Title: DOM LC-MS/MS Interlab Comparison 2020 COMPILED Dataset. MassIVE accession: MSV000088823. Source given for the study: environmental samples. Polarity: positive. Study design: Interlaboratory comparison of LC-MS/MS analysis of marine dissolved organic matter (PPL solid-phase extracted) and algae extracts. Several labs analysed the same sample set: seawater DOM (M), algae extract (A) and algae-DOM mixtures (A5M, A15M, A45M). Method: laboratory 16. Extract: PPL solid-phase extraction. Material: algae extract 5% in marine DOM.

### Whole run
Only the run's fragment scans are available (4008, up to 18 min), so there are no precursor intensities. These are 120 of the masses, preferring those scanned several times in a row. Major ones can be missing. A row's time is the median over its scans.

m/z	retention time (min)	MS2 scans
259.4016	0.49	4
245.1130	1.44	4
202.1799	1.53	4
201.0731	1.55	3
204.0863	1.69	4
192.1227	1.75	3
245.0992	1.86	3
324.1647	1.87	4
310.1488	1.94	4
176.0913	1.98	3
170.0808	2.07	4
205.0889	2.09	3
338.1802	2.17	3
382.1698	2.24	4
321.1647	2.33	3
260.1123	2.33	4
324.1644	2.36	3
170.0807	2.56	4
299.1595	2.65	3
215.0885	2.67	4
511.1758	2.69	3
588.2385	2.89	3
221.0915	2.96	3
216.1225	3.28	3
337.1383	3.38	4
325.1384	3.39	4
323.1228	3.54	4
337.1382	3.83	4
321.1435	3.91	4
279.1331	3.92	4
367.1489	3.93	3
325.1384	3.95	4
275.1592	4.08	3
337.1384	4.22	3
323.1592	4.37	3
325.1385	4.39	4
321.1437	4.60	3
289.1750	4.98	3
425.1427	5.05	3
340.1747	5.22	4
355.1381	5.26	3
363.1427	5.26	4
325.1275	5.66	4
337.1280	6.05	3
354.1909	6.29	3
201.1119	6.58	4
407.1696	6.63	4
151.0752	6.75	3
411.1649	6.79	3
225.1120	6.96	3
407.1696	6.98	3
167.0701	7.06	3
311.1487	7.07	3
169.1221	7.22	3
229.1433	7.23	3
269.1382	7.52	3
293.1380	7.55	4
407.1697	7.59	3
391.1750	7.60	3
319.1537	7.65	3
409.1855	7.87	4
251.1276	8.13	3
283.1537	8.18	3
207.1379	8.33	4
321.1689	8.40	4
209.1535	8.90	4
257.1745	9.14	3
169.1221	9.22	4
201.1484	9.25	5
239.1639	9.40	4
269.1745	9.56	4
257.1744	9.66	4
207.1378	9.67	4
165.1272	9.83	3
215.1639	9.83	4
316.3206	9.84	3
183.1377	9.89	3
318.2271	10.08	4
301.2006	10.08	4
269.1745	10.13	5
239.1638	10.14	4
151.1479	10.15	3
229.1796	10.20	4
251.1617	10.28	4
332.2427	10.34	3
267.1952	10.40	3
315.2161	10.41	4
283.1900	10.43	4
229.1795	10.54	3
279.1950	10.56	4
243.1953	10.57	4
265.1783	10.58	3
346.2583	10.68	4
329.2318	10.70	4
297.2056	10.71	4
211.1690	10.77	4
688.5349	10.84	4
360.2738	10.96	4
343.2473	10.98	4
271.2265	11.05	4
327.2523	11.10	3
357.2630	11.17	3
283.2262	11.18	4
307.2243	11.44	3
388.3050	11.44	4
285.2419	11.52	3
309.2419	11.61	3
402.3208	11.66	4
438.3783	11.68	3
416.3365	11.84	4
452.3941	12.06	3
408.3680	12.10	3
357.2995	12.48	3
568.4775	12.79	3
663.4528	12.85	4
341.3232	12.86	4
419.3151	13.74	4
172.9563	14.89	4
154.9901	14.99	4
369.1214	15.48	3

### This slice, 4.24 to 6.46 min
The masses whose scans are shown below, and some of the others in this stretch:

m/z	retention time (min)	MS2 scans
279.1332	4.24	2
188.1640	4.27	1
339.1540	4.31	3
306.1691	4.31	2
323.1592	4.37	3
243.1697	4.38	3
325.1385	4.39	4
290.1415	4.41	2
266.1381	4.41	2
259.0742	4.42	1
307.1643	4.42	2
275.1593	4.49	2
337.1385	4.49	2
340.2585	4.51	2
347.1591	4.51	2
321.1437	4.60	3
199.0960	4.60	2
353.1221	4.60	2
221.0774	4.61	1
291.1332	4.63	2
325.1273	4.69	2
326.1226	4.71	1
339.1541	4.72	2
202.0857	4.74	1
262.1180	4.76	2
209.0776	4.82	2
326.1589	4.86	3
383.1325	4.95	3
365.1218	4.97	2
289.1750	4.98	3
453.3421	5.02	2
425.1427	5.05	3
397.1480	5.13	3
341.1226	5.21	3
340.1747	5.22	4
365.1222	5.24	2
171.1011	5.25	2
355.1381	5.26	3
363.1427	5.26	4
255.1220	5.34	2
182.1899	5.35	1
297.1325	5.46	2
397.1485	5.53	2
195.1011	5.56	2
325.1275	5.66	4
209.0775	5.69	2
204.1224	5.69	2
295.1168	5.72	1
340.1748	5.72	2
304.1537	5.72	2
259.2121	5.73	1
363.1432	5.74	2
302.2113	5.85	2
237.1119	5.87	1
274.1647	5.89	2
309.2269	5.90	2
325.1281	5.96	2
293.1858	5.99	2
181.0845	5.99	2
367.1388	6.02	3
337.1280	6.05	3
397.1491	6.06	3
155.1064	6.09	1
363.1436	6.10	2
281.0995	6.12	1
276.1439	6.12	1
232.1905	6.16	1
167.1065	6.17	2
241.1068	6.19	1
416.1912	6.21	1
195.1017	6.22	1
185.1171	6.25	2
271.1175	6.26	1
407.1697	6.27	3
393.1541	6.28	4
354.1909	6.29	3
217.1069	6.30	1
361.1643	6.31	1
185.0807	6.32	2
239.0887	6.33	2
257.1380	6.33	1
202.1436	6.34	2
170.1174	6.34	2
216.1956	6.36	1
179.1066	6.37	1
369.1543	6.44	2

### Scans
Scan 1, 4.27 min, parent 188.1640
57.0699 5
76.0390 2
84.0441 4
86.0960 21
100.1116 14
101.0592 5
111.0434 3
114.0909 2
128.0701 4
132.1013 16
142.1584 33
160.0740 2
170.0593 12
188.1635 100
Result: C10H22NO2+; most likely C10H21NO2 as [M+H]+. No structure assigned. (p = 0.99). Likely class: Carboxylic acids and derivatives.
Peak assignments:
m/z 57.0699 C4H9+
m/z 76.0390 C2H6NO2+
m/z 84.0441 C4H6NO+
m/z 86.0960 C5H12N+
m/z 100.1116 C6H14N+ loss of C4H8O2
m/z 101.0592 C5H9O2+ loss of C5H13N
m/z 114.0909 C6H12NO+ loss of C4H10O
m/z 132.1013 C6H14NO2+ loss of C4H8
m/z 142.1584 C9H20N+ loss of CH2O2
m/z 188.1635 C10H22NO2+ precursor
Candidates for C10H21NO2 [M+H]+, with the chance of each:
2-(dibutylamino)acetic acid, CCCCN(CCCC)CC(=O)O: 0.32
not listed: 0.68

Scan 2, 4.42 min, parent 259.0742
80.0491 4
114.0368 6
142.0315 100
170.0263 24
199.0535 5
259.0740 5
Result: C10H15N2O4S+; most likely C10H14N2O4S as [M+H]+. No structure assigned. (p = 0.97). Likely class: Carboxylic acids and derivatives.
Peak assignments:
m/z 80.0491 C5H6N+
m/z 114.0368 C5H8NS+
m/z 142.0315 C6H8NOS+
m/z 170.0263 C7H8NO2S+ loss of C3H7NO2
m/z 199.0535 C8H11N2O2S+ loss of C2H4O2
m/z 259.0740 C10H15N2O4S+ precursor

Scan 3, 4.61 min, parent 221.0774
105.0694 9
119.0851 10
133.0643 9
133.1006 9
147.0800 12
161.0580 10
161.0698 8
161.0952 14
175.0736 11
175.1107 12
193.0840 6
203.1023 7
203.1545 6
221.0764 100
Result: By mass alone: 119.0851 C9H11+, 105.0694 C8H9+. No formula scored well. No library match.

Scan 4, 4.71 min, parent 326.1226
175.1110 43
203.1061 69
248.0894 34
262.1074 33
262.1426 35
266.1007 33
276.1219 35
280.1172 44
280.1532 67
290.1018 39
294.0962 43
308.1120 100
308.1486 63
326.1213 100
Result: Ion formula C15H20NO7+; adduct and structure open. (p = 0.99).
Peak assignments:
m/z 175.1110 C12H15O+
m/z 203.1061 C13H15O2+
m/z 262.1074 C14H16NO4+ loss of CH2O2 + H2O
m/z 280.1172 C14H18NO5+ loss of CH2O2
m/z 290.1018 C15H16NO5+ loss of 2 H2O
m/z 294.0962 C14H16NO6+ loss of CH4O
m/z 308.1120 C15H18NO6+ loss of H2O
m/z 326.1213 C15H20NO7+ precursor

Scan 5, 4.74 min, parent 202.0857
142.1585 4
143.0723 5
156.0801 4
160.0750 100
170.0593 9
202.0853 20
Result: Ion formula C12H12NO2+; adduct and structure open. (p = 1.00). Likely class: Indoles and derivatives.
Peak assignments:
m/z 156.0801 C11H10N+ loss of CH2O2
m/z 160.0750 C10H10NO+ loss of C2H2O
m/z 170.0593 C11H8NO+ loss of CH4O
m/z 202.0853 C12H12NO2+ precursor

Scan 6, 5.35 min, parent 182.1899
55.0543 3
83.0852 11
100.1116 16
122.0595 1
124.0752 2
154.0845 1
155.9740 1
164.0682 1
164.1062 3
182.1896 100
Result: Ion formula C12H24N+; adduct and structure open. (p = 1.00).
Peak assignments:
m/z 55.0543 C4H7+
m/z 83.0852 C6H11+ loss of C6H13N
m/z 100.1116 C6H14N+ loss of C6H10
m/z 182.1896 C12H24N+ precursor

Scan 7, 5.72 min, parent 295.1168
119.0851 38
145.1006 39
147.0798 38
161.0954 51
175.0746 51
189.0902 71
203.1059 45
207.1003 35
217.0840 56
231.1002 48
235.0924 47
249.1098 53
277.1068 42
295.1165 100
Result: Ion formula C15H19O6+; adduct and structure open. (p = 1.00).
Peak assignments:
m/z 119.0851 C9H11+
m/z 145.1006 C11H13+
m/z 147.0798 C10H11O+
m/z 161.0954 C11H13O+
m/z 175.0746 C11H11O2+
m/z 189.0902 C12H13O2+
m/z 203.1059 C13H15O2+ loss of C2H4O4
m/z 207.1003 C12H15O3+ loss of C3H4O3
m/z 231.1002 C14H15O3+ loss of CH2O2 + H2O
m/z 277.1068 C15H17O5+ loss of H2O
m/z 295.1165 C15H19O6+ precursor

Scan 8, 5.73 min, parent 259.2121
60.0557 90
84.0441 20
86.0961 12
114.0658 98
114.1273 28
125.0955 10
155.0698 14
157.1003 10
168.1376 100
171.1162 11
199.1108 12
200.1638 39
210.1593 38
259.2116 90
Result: C12H27N4O2+; most likely C12H26N4O2 as [M+H]+. No structure assigned. (p = 0.77). Likely class: Carboxylic acids and derivatives.
Peak assignments:
m/z 84.0441 C4H6NO+
m/z 86.0961 C5H12N+
m/z 114.0658 C4H8N3O+
m/z 114.1273 C7H16N+
m/z 125.0955 C8H13O+
m/z 168.1376 C10H18NO+ loss of C2H9N3O
m/z 200.1638 C11H22NO2+ loss of CH5N3
m/z 210.1593 C11H20N3O+
m/z 259.2116 C12H27N4O2+ precursor

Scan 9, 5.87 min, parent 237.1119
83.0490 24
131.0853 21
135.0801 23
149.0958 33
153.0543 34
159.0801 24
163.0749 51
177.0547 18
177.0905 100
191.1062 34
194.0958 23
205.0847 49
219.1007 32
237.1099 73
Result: Mass differences fit H2O to 219.1007, CH4O to 205.0847, CH2O2 to 191.1062, C2H4O2 to 177.0905. By mass alone: 153.0543 C8H9O3+, 149.0958 C10H13O+, 135.0801 C9H11O+, 131.0853 C10H11+, 83.0490 C5H7O+. No formula scored well. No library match.

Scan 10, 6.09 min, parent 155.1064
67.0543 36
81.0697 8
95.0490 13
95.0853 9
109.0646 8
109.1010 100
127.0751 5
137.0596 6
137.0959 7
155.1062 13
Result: C9H15O2+; most likely C9H14O2 as [M+H]+. No structure assigned. (p = 0.80).
Peak assignments:
m/z 67.0543 C5H7+ loss of C4H8O2
m/z 81.0697 C6H9+ loss of C3H6O2
m/z 95.0490 C6H7O+ loss of C3H8O
m/z 95.0853 C7H11+ loss of C2H4O2
m/z 109.0646 C7H9O+ loss of C2H6O
m/z 109.1010 C8H13+ loss of CH2O2
m/z 127.0751 C7H11O2+ loss of C2H4
m/z 137.0959 C9H13O+ loss of H2O
m/z 155.1062 C9H15O2+ precursor
Candidates for C9H14O2 [M+H]+, with the chance of each:
5-pent-1-enyloxolan-2-one, CCCC=CC1CCC(=O)O1: 0.10
not listed: 0.90

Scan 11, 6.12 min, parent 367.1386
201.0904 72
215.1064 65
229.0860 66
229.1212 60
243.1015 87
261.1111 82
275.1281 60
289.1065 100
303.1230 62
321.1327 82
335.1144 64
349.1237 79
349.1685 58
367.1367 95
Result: C18H23O8+; most likely C18H22O8 as [M+H]+. No structure assigned. (p = 0.83).
Peak assignments:
m/z 201.0904 C13H13O2+
m/z 215.1064 C14H15O2+
m/z 229.0860 C14H13O3+
m/z 229.1212 C15H17O2+
m/z 243.1015 C15H15O3+
m/z 261.1111 C15H17O4+
m/z 275.1281 C16H19O4+ loss of C2H4O4
m/z 289.1065 C16H17O5+ loss of C2H6O3
m/z 303.1230 C17H19O5+ loss of CH2O2 + H2O
m/z 321.1327 C17H21O6+ loss of CH2O2
m/z 367.1367 C18H23O8+ precursor

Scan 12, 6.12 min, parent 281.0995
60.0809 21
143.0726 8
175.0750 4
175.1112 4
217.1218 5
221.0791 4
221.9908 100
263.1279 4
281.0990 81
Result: Ion formula C12H18NaO6+; adduct and structure open. This ion alone may not settle the call. Much of the strong signal is not assigned to this ion.

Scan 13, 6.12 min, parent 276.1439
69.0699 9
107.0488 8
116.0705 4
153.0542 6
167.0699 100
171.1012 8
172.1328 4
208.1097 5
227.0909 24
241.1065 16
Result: C12H22NO6+; most likely C12H18O6 as [M+NH4]+. No structure assigned. (p = 0.97).
Peak assignments:
m/z 69.0699 C5H9+
m/z 107.0488 C7H7O+
m/z 167.0699 C9H11O3+
m/z 171.1012 C9H15O3+
m/z 172.1328 C9H18NO2+
m/z 227.0909 C11H15O5+
m/z 241.1065 C12H17O5+ loss of H2O + NH3

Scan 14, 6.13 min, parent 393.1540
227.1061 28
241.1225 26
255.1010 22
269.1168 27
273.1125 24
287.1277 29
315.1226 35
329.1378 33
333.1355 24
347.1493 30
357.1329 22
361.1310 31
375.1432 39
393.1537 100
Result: C20H25O8+; most likely C20H24O8 as [M+H]+. No structure assigned. (p = 0.81).
Peak assignments:
m/z 227.1061 C15H15O2+
m/z 241.1225 C16H17O2+
m/z 255.1010 C16H15O3+
m/z 269.1168 C17H17O3+
m/z 273.1125 C16H17O4+
m/z 287.1277 C17H19O4+
m/z 315.1226 C18H19O5+ loss of C2H6O3
m/z 329.1378 C19H21O5+ loss of CH2O2 + H2O
m/z 347.1493 C19H23O6+ loss of CH2O2
m/z 357.1329 C20H21O6+ loss of 2 H2O
m/z 375.1432 C20H23O7+ loss of H2O
m/z 393.1537 C20H25O8+ precursor

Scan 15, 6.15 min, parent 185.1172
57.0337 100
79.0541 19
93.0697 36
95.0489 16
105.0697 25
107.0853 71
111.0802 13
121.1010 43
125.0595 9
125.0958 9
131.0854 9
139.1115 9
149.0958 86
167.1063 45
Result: C10H17O3+; most likely C10H16O3 as [M+H]+. No structure assigned. (p = 0.82).
Peak assignments:
m/z 57.0337 C3H5O+
m/z 79.0541 C6H7+
m/z 93.0697 C7H9+ loss of C3H8O3
m/z 95.0489 C6H7O+ loss of C4H10O2
m/z 105.0697 C8H9+
m/z 107.0853 C8H11+ loss of C2H6O3
m/z 111.0802 C7H11O+ loss of C3H6O2
m/z 121.1010 C9H13+ loss of CH2O2 + H2O
m/z 125.0595 C7H9O2+ loss of C3H8O
m/z 125.0958 C8H13O+ loss of C2H4O2
m/z 131.0854 C10H11+ loss of 3 H2O
m/z 139.1115 C9H15O+ loss of CH2O2
m/z 149.0958 C10H13O+ loss of 2 H2O
m/z 167.1063 C10H15O2+ loss of H2O

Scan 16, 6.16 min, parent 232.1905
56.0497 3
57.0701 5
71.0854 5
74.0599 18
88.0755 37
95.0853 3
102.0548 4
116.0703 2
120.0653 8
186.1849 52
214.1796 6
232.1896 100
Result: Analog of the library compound (CCCCCCCCNC(CO)C(=O)O); mass difference +14.0157, +CH2. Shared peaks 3, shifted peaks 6. Likely C12H25NO3, observed as [M+H]+. The link is tentative.
Peak assignments:
m/z 56.0497 C3H6N+
m/z 57.0701 C4H9+
m/z 71.0854 C5H11+
m/z 74.0599 C3H8NO+
m/z 88.0755 C4H10NO+
m/z 102.0548 C4H8NO2+
m/z 116.0703 C5H10NO2+
m/z 120.0653 C4H10NO3+
m/z 186.1849 C11H24NO+ loss of CH2O2
m/z 214.1796 C12H24NO2+ loss of H2O
m/z 232.1896 C12H26NO3+ precursor

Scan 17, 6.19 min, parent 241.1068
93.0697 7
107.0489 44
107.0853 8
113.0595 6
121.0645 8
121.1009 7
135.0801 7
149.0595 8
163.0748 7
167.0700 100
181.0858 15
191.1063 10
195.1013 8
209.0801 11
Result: Elutes with scan 13, and the two masses fit one molecule, C12H18O6, as [M+NH4]+ there and [M+H-H2O]+ here. That would make the ion C12H17O5+.
Peak assignments:
m/z 93.0697 C7H9+
m/z 107.0489 C7H7O+
m/z 107.0853 C8H11+
m/z 113.0595 C6H9O2+
m/z 121.0645 C8H9O+
m/z 121.1009 C9H13+
m/z 135.0801 C9H11O+
m/z 149.0595 C9H9O2+ loss of C3H8O3
m/z 163.0748 C10H11O2+ loss of C2H6O3
m/z 167.0700 C9H11O3+ loss of C3H6O2
m/z 181.0858 C10H13O3+ loss of C2H4O2
m/z 195.1013 C11H15O3+ loss of CH2O2
m/z 209.0801 C11H13O4+ loss of CH4O

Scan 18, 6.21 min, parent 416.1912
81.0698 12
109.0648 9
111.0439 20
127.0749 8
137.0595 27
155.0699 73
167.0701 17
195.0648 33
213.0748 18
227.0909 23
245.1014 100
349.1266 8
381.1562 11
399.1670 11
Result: C19H30NO9+; most likely C19H26O9 as [M+NH4]+. No structure assigned. (p = 0.99).
Peak assignments:
m/z 81.0698 C6H9+
m/z 109.0648 C7H9O+
m/z 111.0439 C6H7O2+
m/z 127.0749 C7H11O2+
m/z 137.0595 C8H9O2+
m/z 155.0699 C8H11O3+
m/z 167.0701 C9H11O3+
m/z 195.0648 C10H11O4+
m/z 213.0748 C10H13O5+
m/z 227.0909 C11H15O5+
m/z 245.1014 C11H17O6+
m/z 349.1266 C18H21O7+

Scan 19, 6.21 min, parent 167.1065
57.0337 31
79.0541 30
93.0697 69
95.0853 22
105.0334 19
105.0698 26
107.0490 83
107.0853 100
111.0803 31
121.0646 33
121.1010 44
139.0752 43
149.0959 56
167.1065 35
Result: Ion formula C10H15O2+; adduct and structure open. (p = 1.00).
Peak assignments:
m/z 57.0337 C3H5O+
m/z 79.0541 C6H7+ loss of C4H8O2
m/z 93.0697 C7H9+ loss of C3H6O2
m/z 95.0853 C7H11+ loss of C3H4O2
m/z 105.0334 C7H5O+
m/z 105.0698 C8H9+ loss of C2H6O2
m/z 107.0490 C7H7O+ loss of C3H8O
m/z 107.0853 C8H11+ loss of C2H4O2
m/z 111.0803 C7H11O+ loss of C3H4O
m/z 121.0646 C8H9O+ loss of C2H6O
m/z 121.1010 C9H13+ loss of CH2O2
m/z 139.0752 C8H11O2+ loss of C2H4
m/z 149.0959 C10H13O+ loss of H2O
m/z 167.1065 C10H15O2+ precursor

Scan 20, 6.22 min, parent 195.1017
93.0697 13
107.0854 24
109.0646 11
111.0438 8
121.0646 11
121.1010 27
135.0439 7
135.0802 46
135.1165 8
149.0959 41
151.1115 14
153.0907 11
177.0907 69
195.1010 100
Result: C11H15O3+; most likely C11H14O3 as [M+H]+. No structure assigned. (p = 0.92).
Peak assignments:
m/z 93.0697 C7H9+
m/z 107.0854 C8H11+ loss of C3H4O3
m/z 109.0646 C7H9O+ loss of C4H6O2
m/z 111.0438 C6H7O2+ loss of C5H8O
m/z 121.0646 C8H9O+ loss of C3H6O2
m/z 121.1010 C9H13+ loss of C2H2O3
m/z 135.0439 C8H7O2+ loss of C3H8O
m/z 135.0802 C9H11O+ loss of C2H4O2
m/z 149.0959 C10H13O+ loss of CH2O2
m/z 151.1115 C10H15O+ loss of CO2
m/z 153.0907 C9H13O2+ loss of C2H2O
m/z 177.0907 C11H13O2+ loss of H2O
m/z 195.1010 C11H15O3+ precursor
Candidates for C11H14O3 [M+H]+, with the chance of each:
Dehydrololiolide, (R)-, CC1(C)CC(=O)CC2(C)OC(=O)C=C12: 0.14
not listed: 0.86

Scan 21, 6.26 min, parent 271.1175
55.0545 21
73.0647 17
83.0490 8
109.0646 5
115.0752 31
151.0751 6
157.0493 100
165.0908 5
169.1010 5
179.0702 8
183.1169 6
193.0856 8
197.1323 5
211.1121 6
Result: C13H19O6+; most likely C13H18O6 as [M+H]+. No structure assigned. (p = 0.87).
Peak assignments:
m/z 55.0545 C4H7+
m/z 73.0647 C4H9O+
m/z 83.0490 C5H7O+
m/z 109.0646 C7H9O+
m/z 115.0752 C6H11O2+
m/z 151.0751 C9H11O2+
m/z 157.0493 C7H9O4+
m/z 165.0908 C10H13O2+
m/z 179.0702 C10H11O3+ loss of C3H8O3
m/z 193.0856 C11H13O3+ loss of C2H6O3

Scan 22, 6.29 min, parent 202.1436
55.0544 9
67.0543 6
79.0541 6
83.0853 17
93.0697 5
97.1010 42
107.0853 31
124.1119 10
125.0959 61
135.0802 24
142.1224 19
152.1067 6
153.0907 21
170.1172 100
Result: Ion formula C10H20NO3+; adduct and structure open. (p = 1.00). Likely class: Fatty Acyls.
Peak assignments:
m/z 55.0544 C4H7+
m/z 67.0543 C5H7+
m/z 79.0541 C6H7+
m/z 83.0853 C6H11+
m/z 93.0697 C7H9+
m/z 97.1010 C7H13+
m/z 107.0853 C8H11+
m/z 124.1119 C8H14N+ loss of C2H6O3
m/z 125.0959 C8H13O+ loss of C2H7NO2
m/z 135.0802 C9H11O+
m/z 142.1224 C8H16NO+ loss of C2H4O2
m/z 152.1067 C9H14NO+
m/z 153.0907 C9H13O2+
m/z 170.1172 C9H16NO2+ loss of CH4O

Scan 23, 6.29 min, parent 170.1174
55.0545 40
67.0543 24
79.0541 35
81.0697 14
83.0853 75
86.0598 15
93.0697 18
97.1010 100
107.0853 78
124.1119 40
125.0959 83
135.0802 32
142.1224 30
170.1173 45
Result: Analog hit: Azelaic acid | O=C(O)CCCCCCCC(=O)O | [M+H-H2O]+ | delta -0.9840 | +HN -O. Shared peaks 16, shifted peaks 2. That gives C9H16NO2+. The scaffold is a hypothesis.
Peak assignments:
m/z 55.0545 C4H7+
m/z 67.0543 C5H7+
m/z 79.0541 C6H7+ loss of C3H9NO2
m/z 81.0697 C6H9+ loss of C3H7NO2
m/z 83.0853 C6H11+ loss of C3H5NO2
m/z 86.0598 C4H8NO+ loss of C5H8O
m/z 93.0697 C7H9+ loss of C2H7NO2
m/z 97.1010 C7H13+ loss of C2H3NO2
m/z 107.0853 C8H11+ loss of CH5NO2
m/z 124.1119 C8H14N+ loss of CH2O2
m/z 125.0959 C8H13O+ loss of CH3NO
m/z 135.0802 C9H11O+ loss of H2O + NH3
m/z 170.1173 C9H16NO2+ precursor

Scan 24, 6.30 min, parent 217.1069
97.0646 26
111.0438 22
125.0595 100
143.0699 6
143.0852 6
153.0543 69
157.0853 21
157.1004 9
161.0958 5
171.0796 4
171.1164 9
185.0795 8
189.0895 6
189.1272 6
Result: C10H17O5+; most likely C10H16O5 as [M+H]+. No structure assigned. (p = 0.96).
Peak assignments:
m/z 97.0646 C6H9O+
m/z 111.0438 C6H7O2+
m/z 125.0595 C7H9O2+ loss of C3H8O3
m/z 143.0699 C7H11O3+ loss of C3H6O2
m/z 153.0543 C8H9O3+
m/z 157.0853 C8H13O3+ loss of C2H4O2
m/z 185.0795 C9H13O4+ loss of CH4O
Candidates for C10H16O5 [M+H]+, with the chance of each:
dimethyl 4-oxooctanedioate, COC(=O)CCCC(=O)CCC(=O)OC: 0.06
dimethyl 3-acetylhexanedioate, COC(=O)CCC(CC(=O)OC)C(C)=O: 0.04
not listed: 0.90

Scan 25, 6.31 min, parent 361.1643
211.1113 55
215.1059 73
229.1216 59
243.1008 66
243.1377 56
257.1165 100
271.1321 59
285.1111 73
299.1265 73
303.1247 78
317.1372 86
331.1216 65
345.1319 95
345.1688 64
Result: Ion formula C20H25O6+; adduct and structure open. (p = 1.00).
Peak assignments:
m/z 211.1113 C15H15O+
m/z 215.1059 C14H15O2+
m/z 229.1216 C15H17O2+
m/z 243.1008 C15H15O3+
m/z 243.1377 C16H19O2+
m/z 257.1165 C16H17O3+
m/z 271.1321 C17H19O3+ loss of C3H6O3
m/z 285.1111 C17H17O4+ loss of C3H8O2
m/z 299.1265 C18H19O4+ loss of C2H6O2
m/z 317.1372 C18H21O5+ loss of C2H4O
m/z 345.1319 C19H21O6+ loss of CH4

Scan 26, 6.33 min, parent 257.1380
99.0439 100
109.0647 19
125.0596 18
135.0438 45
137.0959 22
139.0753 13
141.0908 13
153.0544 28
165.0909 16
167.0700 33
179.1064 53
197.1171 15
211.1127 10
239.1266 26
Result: C13H21O5+; most likely C13H20O5 as [M+H]+. No structure assigned. (p = 0.90).
Peak assignments:
m/z 99.0439 C5H7O2+
m/z 109.0647 C7H9O+
m/z 125.0596 C7H9O2+
m/z 135.0438 C8H7O2+
m/z 137.0959 C9H13O+
m/z 139.0753 C8H11O2+
m/z 141.0908 C8H13O2+
m/z 153.0544 C8H9O3+
m/z 165.0909 C10H13O2+ loss of C3H8O3
m/z 167.0700 C9H11O3+ loss of C4H10O2
m/z 179.1064 C11H15O2+ loss of C2H6O3
m/z 197.1171 C11H17O3+ loss of C2H4O2
m/z 239.1266 C13H19O4+ loss of H2O

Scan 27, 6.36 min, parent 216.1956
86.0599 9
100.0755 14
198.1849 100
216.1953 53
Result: C12H26NO2+; most likely C12H25NO2 as [M+H]+. No structure assigned. (p = 0.98).
Peak assignments:
m/z 86.0599 C4H8NO+
m/z 100.0755 C5H10NO+
m/z 198.1849 C12H24NO+ loss of H2O
m/z 216.1953 C12H26NO2+ precursor

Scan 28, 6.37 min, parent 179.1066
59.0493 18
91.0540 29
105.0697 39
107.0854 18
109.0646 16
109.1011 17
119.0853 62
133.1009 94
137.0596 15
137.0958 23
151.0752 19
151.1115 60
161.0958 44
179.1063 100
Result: Ion formula C11H15O2+; adduct and structure open. (p = 1.00).
Peak assignments:
m/z 59.0493 C3H7O+
m/z 91.0540 C7H7+ loss of C4H8O2
m/z 105.0697 C8H9+ loss of C3H6O2
m/z 107.0854 C8H11+ loss of C3H4O2
m/z 109.0646 C7H9O+ loss of C4H6O
m/z 109.1011 C8H13+ loss of C3H2O2
m/z 119.0853 C9H11+ loss of C2H4O2
m/z 133.1009 C10H13+ loss of CH2O2
m/z 137.0596 C8H9O2+ loss of C3H6
m/z 137.0958 C9H13O+ loss of C2H2O
m/z 151.0752 C9H11O2+ loss of C2H4
m/z 151.1115 C10H15O+ loss of CO
m/z 161.0958 C11H13O+ loss of H2O
m/z 179.1063 C11H15O2+ precursor

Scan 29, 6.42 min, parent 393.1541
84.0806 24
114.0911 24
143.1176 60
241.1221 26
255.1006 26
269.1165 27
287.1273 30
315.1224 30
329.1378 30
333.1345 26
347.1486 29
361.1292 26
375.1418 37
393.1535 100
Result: Mass differences fit CH2O2 to 347.1486, CH2O2 + H2O to 329.1378. By mass alone: 143.1176 C7H15N2O+, 114.0911 C6H12NO+, 84.0806 C5H10N+. No formula scored well. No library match.

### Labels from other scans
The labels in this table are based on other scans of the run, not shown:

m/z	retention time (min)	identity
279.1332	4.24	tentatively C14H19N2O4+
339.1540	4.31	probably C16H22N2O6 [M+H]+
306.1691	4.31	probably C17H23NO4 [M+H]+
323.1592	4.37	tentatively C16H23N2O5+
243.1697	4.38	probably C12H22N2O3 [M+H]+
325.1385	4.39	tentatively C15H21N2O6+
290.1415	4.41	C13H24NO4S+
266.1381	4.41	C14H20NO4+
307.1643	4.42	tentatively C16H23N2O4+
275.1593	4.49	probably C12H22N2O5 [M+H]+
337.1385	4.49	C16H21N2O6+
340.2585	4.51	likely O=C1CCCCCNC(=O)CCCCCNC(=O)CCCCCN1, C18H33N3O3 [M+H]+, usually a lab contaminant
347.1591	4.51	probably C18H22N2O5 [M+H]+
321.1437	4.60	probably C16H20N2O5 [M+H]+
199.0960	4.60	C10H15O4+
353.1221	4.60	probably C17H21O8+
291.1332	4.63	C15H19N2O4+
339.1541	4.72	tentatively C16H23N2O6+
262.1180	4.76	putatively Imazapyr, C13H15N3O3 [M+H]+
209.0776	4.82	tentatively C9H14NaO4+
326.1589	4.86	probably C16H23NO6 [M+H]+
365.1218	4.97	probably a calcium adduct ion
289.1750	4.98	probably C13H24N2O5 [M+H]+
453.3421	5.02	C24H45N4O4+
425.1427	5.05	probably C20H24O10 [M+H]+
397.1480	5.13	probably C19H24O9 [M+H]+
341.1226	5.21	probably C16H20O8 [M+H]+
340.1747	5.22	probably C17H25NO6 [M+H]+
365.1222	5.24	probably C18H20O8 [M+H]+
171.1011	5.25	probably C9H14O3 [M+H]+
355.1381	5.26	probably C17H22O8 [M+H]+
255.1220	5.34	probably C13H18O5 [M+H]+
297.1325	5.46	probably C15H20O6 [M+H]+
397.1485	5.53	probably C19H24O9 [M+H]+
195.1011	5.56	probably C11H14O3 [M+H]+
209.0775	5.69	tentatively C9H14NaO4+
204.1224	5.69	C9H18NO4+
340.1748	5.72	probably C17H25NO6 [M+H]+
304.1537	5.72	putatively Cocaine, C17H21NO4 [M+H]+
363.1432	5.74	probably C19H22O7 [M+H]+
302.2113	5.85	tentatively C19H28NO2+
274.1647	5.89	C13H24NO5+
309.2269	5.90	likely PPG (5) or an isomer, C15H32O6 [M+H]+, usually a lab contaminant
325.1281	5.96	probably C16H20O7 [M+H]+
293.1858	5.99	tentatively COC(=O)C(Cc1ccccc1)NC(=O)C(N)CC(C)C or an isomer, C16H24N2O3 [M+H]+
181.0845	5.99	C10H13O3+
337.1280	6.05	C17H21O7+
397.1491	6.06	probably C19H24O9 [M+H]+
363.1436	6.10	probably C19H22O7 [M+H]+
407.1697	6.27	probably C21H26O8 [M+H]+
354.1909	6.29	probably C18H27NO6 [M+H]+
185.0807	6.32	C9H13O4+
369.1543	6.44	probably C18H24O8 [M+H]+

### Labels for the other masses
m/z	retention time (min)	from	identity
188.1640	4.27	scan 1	probably C10H21NO2 [M+H]+
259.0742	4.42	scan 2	probably C10H14N2O4S [M+H]+
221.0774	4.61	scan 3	no label
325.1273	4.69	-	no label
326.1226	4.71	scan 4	C15H20NO7+
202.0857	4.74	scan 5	C12H12NO2+
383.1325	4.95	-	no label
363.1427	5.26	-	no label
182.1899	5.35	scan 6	C12H24N+
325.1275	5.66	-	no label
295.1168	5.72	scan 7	C15H19O6+
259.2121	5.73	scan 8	probably C12H26N4O2 [M+H]+
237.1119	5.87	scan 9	no label
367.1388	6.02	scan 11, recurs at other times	probably C18H22O8 [M+H]+ (perhaps background, or a peak's tail)
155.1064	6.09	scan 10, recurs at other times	probably C9H14O2 [M+H]+ (perhaps background, or a peak's tail)
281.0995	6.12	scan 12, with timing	probably [M+Na]+ of the molecule that gives 276.1439 (C12H18O6)
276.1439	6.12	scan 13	probably C12H18O6 [M+NH4]+
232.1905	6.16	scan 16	probably C12H25NO3 [M+H]+
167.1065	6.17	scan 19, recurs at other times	C10H15O2+ (perhaps background, or a peak's tail)
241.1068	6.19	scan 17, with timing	probably [M+H-H2O]+ of the molecule that gives 276.1439 (C12H18O6)
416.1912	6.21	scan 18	probably C19H26O9 [M+NH4]+
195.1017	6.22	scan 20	probably C11H14O3 [M+H]+
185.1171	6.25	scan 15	probably C10H16O3 [M+H]+
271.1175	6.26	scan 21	probably C13H18O6 [M+H]+
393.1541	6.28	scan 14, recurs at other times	probably C20H24O8 [M+H]+ (perhaps background, or a peak's tail)
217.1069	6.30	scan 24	probably C10H16O5 [M+H]+
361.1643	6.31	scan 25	C20H25O6+
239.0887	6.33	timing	probably [M+Na]+ of the molecule that gives 217.1069 (C10H16O5)
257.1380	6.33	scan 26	probably C13H20O5 [M+H]+
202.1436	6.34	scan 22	C10H20NO3+
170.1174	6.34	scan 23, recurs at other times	C9H16NO2+ (perhaps background, or a peak's tail)
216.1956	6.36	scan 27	probably C12H25NO2 [M+H]+
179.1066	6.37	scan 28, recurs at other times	C11H15O2+ (perhaps background, or a peak's tail)

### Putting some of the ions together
- At 6.12 min, 3 masses probably come from one molecule, C12H18O6: 276.1439 [M+NH4]+, 281.0995 [M+Na]+ and 241.1068 [M+H-H2O]+.
- At 6.30 min, 2 masses probably come from one molecule, C10H16O5: 217.1069 [M+H]+ and 239.0887 [M+Na]+.